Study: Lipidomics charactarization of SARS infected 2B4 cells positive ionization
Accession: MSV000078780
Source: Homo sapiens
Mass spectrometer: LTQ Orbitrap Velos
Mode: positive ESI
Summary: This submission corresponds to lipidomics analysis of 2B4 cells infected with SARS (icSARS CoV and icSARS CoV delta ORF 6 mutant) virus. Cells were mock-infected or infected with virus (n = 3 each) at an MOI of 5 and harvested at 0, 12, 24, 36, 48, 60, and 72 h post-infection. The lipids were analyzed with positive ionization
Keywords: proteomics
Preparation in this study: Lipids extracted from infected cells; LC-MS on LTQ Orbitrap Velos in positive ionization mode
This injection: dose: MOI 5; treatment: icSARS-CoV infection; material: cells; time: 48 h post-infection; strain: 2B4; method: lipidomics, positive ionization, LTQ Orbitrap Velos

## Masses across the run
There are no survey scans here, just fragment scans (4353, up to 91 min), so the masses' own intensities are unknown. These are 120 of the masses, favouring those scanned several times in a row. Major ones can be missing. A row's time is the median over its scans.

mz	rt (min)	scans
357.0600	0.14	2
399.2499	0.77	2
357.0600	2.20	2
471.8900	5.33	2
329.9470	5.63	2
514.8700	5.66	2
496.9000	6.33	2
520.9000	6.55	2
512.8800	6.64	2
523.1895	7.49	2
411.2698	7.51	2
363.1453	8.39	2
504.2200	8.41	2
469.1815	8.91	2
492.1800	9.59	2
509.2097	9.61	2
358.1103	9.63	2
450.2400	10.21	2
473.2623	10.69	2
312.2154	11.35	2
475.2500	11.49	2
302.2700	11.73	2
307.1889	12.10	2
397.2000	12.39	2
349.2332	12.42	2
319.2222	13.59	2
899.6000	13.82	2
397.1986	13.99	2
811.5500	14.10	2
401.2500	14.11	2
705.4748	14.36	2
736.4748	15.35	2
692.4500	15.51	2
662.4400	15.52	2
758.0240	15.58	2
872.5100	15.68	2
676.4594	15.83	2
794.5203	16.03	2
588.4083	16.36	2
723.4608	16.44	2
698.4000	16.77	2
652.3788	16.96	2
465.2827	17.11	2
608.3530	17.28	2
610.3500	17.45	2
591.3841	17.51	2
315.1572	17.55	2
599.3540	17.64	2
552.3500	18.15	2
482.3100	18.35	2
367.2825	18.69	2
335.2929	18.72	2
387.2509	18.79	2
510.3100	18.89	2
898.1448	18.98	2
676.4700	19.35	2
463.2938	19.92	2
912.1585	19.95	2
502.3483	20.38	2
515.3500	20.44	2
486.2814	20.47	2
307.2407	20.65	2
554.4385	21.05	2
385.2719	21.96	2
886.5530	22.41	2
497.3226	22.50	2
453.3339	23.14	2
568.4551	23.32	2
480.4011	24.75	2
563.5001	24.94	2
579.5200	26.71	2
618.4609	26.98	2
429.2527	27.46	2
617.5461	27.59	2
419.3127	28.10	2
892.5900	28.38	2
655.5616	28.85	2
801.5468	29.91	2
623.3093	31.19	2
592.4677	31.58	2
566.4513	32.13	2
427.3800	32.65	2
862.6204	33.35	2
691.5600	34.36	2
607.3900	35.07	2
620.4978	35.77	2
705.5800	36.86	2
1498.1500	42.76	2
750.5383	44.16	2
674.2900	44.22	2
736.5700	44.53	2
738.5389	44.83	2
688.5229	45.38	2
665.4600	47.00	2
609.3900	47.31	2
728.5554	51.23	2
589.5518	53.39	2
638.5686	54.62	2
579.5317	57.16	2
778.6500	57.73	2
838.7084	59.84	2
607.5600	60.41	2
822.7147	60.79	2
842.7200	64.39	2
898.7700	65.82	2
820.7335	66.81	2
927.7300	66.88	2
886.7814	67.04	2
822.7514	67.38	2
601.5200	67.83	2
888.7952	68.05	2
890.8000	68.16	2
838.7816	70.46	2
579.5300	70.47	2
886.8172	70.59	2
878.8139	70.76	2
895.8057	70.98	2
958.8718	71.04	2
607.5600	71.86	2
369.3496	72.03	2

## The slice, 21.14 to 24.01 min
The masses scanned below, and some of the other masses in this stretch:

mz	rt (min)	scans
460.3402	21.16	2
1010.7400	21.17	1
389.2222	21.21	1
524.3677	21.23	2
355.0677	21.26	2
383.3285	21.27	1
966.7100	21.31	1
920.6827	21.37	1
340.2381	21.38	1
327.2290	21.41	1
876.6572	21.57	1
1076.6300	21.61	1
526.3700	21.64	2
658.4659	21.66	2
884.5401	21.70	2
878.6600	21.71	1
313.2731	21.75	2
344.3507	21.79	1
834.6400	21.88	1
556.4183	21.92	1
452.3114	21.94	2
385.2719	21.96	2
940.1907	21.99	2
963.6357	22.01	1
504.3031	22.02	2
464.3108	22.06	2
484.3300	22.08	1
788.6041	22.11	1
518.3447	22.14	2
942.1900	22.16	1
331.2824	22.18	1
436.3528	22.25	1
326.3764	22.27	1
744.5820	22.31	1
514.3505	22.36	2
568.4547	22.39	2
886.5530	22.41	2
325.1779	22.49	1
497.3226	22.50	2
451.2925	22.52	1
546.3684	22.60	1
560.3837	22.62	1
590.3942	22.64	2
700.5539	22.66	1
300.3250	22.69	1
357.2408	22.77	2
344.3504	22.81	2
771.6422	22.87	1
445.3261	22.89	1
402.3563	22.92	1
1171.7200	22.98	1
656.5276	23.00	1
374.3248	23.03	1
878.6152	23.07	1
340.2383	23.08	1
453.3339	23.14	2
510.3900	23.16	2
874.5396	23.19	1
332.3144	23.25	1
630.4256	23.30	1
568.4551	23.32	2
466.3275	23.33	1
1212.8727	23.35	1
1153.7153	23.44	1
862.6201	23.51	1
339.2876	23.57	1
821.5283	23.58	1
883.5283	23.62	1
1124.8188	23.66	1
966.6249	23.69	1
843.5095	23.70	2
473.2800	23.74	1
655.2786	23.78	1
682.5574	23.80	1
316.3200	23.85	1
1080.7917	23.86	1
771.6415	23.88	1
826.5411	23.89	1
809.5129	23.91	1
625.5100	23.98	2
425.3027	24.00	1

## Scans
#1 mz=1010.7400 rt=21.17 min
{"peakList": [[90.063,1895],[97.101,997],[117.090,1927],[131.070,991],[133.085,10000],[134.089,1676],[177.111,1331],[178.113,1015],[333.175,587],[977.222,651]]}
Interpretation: C50H106NO18+; most likely C50H102O18 as [M+NH4]+. No structure assigned. What was isolated is the M+2 isotope of that ion. Confidence 0.78.

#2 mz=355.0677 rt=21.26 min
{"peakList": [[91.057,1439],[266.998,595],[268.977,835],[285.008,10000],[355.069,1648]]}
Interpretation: Reads as siloxane background ion. Confidence 0.95.

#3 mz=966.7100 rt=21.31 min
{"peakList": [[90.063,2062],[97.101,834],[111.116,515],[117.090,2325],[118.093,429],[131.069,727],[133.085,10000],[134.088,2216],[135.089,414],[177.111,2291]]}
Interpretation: By mass alone: 133.085 C6H13O3+, 117.090 C6H13O2+, 111.116 C8H15+, 97.101 C7H13+.

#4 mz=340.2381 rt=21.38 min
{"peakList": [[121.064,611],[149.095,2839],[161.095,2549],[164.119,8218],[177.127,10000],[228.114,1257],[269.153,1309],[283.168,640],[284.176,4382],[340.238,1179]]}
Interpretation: 2,2`-Methylenebis(6-tert-butyl-p-cresol), C23H32O2, [M]+, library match (level 2). SMILES Cc1cc(Cc2cc(C)cc(C(C)(C)C)c2O)c(O)c(C(C)(C)C)c1. Compound class: Benzene and substituted derivatives.
Annotated peaks: 121.064 C8H9O+ | 149.095 C10H13O+ (C13H19O lost) | 161.095 C11H13O+ (C12H19O lost) | 164.119 C11H16O+• | 177.127 C12H17O+ (*Cc1cc(C)cc(C(C)(C)C)c1O) | 228.114 C15H16O2+• | 269.153 C18H21O2+ (C5H11 lost) | 283.168 C19H23O2+ (*c1cc(C)cc(Cc2cc(C)cc(C(C)(C)C)c2O)c1O) | 284.176 C19H24O2+• | 340.238 precursor

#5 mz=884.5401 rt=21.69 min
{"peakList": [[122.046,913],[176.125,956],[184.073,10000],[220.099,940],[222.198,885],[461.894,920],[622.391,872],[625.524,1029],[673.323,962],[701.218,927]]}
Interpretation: Tentative composition C50H79NO10P+. Confidence 0.55.
Annotated peaks: 184.073 C5H15NO4P+

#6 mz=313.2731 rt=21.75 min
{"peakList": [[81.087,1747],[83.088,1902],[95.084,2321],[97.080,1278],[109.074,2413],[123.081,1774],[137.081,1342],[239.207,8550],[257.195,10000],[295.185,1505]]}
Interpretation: Ion formula C19H37O3+; adduct and structure open. This scan alone may not settle the call. Much of the strong signal is not assigned to this ion.

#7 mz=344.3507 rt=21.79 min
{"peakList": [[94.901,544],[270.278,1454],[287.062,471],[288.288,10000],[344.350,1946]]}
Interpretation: Ion formula C21H46NO2+; adduct and structure open. Confidence 0.91.
Structure candidates, most likely first: 1-butoxy-3-(tetradecylamino)propan-2-ol, CCCCCCCCCCCCCCNCC(O)COCCCC as [M+H]+ 0.06 | Heneicosanoic acid, CCCCCCCCCCCCCCCCCCCCC(=O)O as [M+NH4]+ 0.04 | other 0.90
Annotated peaks: 270.278 C17H36NO+ (C4H10O lost) | 288.288 C17H38NO2+ (C4H8 lost) | 344.350 precursor

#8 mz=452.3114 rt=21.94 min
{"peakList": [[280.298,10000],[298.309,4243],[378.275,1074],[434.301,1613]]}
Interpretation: Tentatively the lipid LPE O-17:1 (C22H46NO6P, [M+H]+). Confidence 0.64.
Annotated peaks: 280.298 C19H38N+ (C3H9O6P lost) | 298.309 C19H40NO+ (C3H7O5P lost) | 378.275 C19H41NO4P+ (C3H6O2 lost) | 434.301 C22H45NO5P+ (H2O lost)

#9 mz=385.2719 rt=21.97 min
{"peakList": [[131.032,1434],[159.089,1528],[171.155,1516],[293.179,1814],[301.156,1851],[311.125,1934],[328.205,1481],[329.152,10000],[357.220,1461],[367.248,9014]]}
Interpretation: Ion formula C25H37O3+; adduct and structure open. This scan alone may not settle the call. Much of the strong signal is not assigned to this ion.

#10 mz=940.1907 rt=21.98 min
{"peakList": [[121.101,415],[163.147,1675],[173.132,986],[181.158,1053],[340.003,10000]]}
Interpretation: By mass alone: 173.132 C13H17+, 163.147 C12H19+.

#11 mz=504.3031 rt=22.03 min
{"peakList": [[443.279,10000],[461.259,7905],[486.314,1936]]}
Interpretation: Ion formula C23H48NNaO7P+; adduct and structure open. This scan alone may not settle the call.

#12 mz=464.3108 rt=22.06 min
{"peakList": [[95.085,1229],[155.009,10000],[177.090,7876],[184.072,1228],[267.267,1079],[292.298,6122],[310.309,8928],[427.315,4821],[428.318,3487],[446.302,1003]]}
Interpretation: C23H47NO6P+; most likely C23H46NO6P as [M+H]+. No structure assigned. Confidence 0.74. Likely class: Glycerophospholipids.
Annotated peaks: 95.085 C7H11+ | 155.009 C3H8O5P+ | 177.090 C11H13O2+ | 184.072 C5H15NO4P+ | 267.267 C18H35O+ (C5H12NO5P lost) | 292.298 C20H38N+ (C3H9O6P lost) | 310.309 C20H40NO+ (C3H7O5P lost) | 446.302 C23H45NO5P+ (H2O lost)

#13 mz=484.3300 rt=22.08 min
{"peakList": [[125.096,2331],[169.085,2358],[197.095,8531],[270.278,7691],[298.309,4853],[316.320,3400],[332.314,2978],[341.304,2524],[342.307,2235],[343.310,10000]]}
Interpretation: By mass alone: 125.096 C8H13O+.

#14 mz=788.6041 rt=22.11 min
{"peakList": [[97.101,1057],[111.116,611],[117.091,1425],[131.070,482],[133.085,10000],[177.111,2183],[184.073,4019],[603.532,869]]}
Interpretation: By mass alone: 133.085 C6H13O3+, 117.091 C6H13O2+, 111.116 C8H15+, 97.101 C7H13+.

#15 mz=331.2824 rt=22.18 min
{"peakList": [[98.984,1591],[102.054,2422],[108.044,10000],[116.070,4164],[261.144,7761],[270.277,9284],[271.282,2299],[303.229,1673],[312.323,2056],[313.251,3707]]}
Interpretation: Tentative composition C19H39O4+. This scan alone may not settle the call.

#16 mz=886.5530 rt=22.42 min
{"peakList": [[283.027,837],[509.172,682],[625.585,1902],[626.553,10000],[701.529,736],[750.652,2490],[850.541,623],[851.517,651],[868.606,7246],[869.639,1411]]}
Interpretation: Tentative composition C50H81NO10P+. This scan alone may not settle the call.

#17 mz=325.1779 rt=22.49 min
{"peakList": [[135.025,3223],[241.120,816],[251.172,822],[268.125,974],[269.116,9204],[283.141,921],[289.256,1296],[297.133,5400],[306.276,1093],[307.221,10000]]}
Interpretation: Tentative composition C21H25O3+. Much of the strong signal is not assigned to this ion.

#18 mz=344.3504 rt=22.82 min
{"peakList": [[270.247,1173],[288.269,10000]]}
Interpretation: Ion formula C21H46NO2+; adduct and structure open. This scan alone may not settle the call. Much of the strong signal is not assigned to this ion.

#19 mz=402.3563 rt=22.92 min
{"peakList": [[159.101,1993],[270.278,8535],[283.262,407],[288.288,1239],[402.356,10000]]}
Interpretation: Tentative composition C23H48NO4+. Confidence 0.72.
Annotated peaks: 159.101 C8H15O3+ | 270.278 C17H36NO+ (C6H12O3 lost) | 283.262 C18H35O2+ (C5H13NO2 lost) | 288.288 C17H38NO2+ (C6H10O2 lost) | 402.356 precursor

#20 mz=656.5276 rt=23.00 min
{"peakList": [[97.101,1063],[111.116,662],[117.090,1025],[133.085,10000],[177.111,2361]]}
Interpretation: Tentatively CCCCCCCCCCCCCCCCOCCOCCOCCOCCOCCOCCOCCOCCOCCO or a related isomer (C34H70O10, [M+NH4]+). Confidence 0.63. Likely class: Organooxygen compounds.
Annotated peaks: 97.101 C7H13+ | 111.116 C8H15+ | 117.090 C6H13O2+

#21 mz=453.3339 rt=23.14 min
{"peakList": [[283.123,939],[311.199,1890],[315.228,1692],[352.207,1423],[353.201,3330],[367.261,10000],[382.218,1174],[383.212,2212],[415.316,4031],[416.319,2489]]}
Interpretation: Tentative composition C30H45O3+.

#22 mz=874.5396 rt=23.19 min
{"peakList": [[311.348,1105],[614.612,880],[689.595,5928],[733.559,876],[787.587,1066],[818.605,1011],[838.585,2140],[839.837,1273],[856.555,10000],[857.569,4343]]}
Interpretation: Tentative composition C45H81NO13P+. This ion alone may not settle the call. Much of the strong signal is not assigned to this ion.

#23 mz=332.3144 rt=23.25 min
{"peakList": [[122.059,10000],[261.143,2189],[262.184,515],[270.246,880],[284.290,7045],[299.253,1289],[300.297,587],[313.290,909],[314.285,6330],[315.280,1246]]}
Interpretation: Tentative composition C19H42NO3+. This scan alone may not settle the call.

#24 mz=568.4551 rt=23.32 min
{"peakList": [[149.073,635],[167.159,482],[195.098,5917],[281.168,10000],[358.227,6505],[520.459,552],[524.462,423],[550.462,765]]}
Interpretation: Tentative composition C33H62NO6+. This scan alone may not settle the call. Much of the strong signal is not assigned to this ion.

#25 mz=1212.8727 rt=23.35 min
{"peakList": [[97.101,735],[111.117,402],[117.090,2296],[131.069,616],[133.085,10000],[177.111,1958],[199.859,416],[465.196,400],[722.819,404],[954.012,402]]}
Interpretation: C60H126NO22+; most likely C60H122O22 as [M+NH4]+. No structure assigned. Confidence 0.86.
Structure candidates for C60H122O22 [M+NH4]+, most likely first: CCCCCCCCCCCCCCCCCCOCCOCCOCCOCCOCCOCCOCCOCCOCCOCCOCCOCCOCCOCCOCCOCCOCCOCCOCCOCCOCCO 0.49 | other 0.51
Annotated peaks: 97.101 C7H13+ | 111.117 C8H15+ | 117.090 C6H13O2+ | 131.069 C6H11O3+ | 133.085 C6H13O3+ | 177.111 C8H17O4+ | 465.196 C20H33O12+

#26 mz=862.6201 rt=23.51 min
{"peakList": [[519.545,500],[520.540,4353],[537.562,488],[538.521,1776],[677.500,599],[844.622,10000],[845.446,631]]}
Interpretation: Tentative composition C46H88NO13+. This scan alone may not settle the call.

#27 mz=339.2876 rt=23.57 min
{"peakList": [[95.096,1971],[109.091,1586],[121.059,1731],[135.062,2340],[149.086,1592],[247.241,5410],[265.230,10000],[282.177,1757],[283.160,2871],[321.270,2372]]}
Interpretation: Tentative composition C21H39O3+. Much of the strong signal is not assigned to this ion.

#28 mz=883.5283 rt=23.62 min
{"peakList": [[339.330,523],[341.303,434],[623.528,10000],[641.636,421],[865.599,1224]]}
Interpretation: C47H80O13P+; most likely C47H79O13P as [M+H]+. No structure assigned. Confidence 0.80. Likely class: Glycerophospholipids. This scan alone may not settle the call.
Annotated peaks: 341.303 C21H41O3+

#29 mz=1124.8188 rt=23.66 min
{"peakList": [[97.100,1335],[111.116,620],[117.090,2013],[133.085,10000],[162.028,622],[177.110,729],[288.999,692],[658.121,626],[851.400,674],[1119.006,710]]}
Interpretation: Tentative composition C56H118NO20+. Confidence 0.66.
Structure candidates for C56H114O20 [M+NH4]+, most likely first: CCCCCCCCCCCCCCCCCCOCCOCCOCCOCCOCCOCCOCCOCCOCCOCCOCCOCCOCCOCCOCCOCCOCCOCCOCCO 0.45 | other 0.55
Annotated peaks: 97.100 C7H13+ | 111.116 C8H15+ | 117.090 C6H13O2+ | 133.085 C6H13O3+

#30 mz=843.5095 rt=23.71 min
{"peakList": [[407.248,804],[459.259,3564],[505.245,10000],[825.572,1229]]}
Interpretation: Tentative composition C46H77NaO10P+. This scan alone may not settle the call.

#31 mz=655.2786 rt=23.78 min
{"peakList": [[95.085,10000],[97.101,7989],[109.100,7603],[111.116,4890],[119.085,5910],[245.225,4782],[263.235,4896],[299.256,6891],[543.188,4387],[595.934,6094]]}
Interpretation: Candidate ion formulas, none certain: C28H47O17+ 0.62. The first would be C28H46O17 as [M+H]+. Under C28H47O17+: assigned ions: 543.188 C21H35O16+, 299.256 C18H35O3+, 263.235 C18H31O+, 245.225 C18H29+, 119.085 C9H11+, 111.116 C8H15+, 109.100 C8H13+, 97.101 C7H13+, 95.085 C7H11+.

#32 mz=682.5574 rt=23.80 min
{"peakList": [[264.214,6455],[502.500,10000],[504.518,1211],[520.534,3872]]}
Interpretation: Tentative composition C40H76NO7+. This scan alone may not settle the call.

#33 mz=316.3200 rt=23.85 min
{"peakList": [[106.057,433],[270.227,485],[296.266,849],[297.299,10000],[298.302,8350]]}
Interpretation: Tentative composition C19H42NO2+. This scan alone may not settle the call. Much of the strong signal is not assigned to this ion.

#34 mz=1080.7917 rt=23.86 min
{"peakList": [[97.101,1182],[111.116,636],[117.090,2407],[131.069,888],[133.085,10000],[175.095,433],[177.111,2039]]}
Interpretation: C54H114NO19+; most likely C54H110O19 as [M+NH4]+. No structure assigned. Confidence 0.88. Likely class: Organooxygen compounds.
Structure candidates for C54H110O19 [M+NH4]+, most likely first: CCCCCCCCCCCCCCCCCCOCCOCCOCCOCCOCCOCCOCCOCCOCCOCCOCCOCCOCCOCCOCCOCCOCCOCCO 0.50 | other 0.50
Annotated peaks: 97.101 C7H13+ | 111.116 C8H15+ | 117.090 C6H13O2+ | 131.069 C6H11O3+ | 133.085 C6H13O3+ | 175.095 C8H15O4+ | 177.111 C8H17O4+

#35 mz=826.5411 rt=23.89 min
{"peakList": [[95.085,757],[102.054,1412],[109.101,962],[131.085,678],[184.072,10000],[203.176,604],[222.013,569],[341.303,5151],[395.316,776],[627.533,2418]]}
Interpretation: By mass alone: 131.085 C10H11+, 109.101 C8H13+, 102.054 C4H8NO2+, 95.085 C7H11+.

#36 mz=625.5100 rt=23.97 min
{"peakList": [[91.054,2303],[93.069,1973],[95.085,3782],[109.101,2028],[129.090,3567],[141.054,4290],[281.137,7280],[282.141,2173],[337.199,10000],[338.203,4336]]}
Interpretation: By mass alone: 141.054 C7H9O3+, 129.090 C7H13O2+, 109.101 C8H13+, 95.085 C7H11+, 93.069 C7H9+, 91.054 C7H7+. Candidate ion formulas, none certain: C36H69N2O6+ 0.21.

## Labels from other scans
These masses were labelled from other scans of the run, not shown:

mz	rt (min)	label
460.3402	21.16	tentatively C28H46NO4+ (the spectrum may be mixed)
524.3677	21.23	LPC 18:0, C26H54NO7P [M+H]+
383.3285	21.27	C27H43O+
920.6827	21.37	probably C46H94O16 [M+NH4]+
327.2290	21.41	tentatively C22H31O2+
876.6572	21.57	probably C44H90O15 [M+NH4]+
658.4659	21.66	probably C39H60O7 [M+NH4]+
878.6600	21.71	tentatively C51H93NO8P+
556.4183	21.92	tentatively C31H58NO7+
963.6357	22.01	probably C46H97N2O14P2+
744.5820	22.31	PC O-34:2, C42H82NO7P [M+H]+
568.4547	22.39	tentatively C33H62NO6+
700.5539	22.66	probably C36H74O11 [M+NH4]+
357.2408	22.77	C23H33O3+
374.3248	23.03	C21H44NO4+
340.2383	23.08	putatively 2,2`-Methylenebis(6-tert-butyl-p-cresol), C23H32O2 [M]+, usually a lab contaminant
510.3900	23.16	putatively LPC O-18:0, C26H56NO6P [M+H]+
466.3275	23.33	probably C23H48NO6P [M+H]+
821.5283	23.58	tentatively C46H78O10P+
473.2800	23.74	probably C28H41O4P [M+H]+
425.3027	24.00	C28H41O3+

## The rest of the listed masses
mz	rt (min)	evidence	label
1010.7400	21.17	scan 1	perhaps an isotope peak of C50H106NO18+
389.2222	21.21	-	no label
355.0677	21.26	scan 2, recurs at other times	probably a siloxane background ion (perhaps background, or a peak's tail)
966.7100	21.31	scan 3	no label
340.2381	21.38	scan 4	putatively 2,2`-Methylenebis(6-tert-butyl-p-cresol), C23H32O2 [M]+, usually a lab contaminant
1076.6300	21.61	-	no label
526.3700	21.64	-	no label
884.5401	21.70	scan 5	tentatively C50H79NO10P+
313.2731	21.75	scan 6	probably C19H37O3+ (the spectrum may be mixed)
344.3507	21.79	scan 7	C21H46NO2+
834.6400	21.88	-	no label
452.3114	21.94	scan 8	tentatively LPE O-17:1, C22H46NO6P [M+H]+
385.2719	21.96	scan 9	probably C25H37O3+ (the spectrum may be mixed)
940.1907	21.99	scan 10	no label
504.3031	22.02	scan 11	probably C23H48NNaO7P+
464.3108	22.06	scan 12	probably C23H46NO6P [M+H]+
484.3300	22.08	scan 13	no label
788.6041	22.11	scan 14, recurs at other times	no label (perhaps background, or a peak's tail)
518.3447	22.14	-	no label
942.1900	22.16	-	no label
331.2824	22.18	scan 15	tentatively C19H39O4+
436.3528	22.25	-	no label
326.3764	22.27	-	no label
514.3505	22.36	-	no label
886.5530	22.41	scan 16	tentatively C50H81NO10P+
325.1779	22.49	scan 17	tentatively C21H25O3+ (the spectrum may be mixed)
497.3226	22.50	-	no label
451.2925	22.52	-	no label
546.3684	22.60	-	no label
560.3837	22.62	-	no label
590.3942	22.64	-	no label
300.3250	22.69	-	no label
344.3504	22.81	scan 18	probably C21H46NO2+ (the spectrum may be mixed)
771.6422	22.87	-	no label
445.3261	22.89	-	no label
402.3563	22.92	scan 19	tentatively C23H48NO4+
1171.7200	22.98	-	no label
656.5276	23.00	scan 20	tentatively CCCCCCCCCCCCCCCCOCCOCCOCCOCCOCCOCCOCCOCCOCCO or an isomer, C34H70O10 [M+NH4]+, usually a lab contaminant
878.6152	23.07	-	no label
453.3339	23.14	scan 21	tentatively C30H45O3+
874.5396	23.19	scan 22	tentatively C45H81NO13P+ (the spectrum may be mixed)
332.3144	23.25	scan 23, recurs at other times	tentatively C19H42NO3+ (perhaps background, or a peak's tail)
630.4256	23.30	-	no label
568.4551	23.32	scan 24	tentatively C33H62NO6+ (the spectrum may be mixed)
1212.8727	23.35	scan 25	probably C60H122O22 [M+NH4]+
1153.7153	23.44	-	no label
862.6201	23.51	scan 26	tentatively C46H88NO13+
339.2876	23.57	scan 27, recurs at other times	tentatively C21H39O3+ (the spectrum may be mixed) (perhaps background, or a peak's tail)
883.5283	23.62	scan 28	probably C47H79O13P [M+H]+
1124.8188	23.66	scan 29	tentatively C56H118NO20+
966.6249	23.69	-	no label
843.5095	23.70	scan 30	tentatively C46H77NaO10P+
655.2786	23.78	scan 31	no label
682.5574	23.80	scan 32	tentatively C40H76NO7+
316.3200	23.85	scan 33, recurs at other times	tentatively C19H42NO2+ (the spectrum may be mixed) (perhaps background, or a peak's tail)
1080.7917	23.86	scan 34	probably C54H110O19 [M+NH4]+
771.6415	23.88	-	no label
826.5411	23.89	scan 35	no label
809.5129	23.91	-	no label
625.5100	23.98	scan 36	no label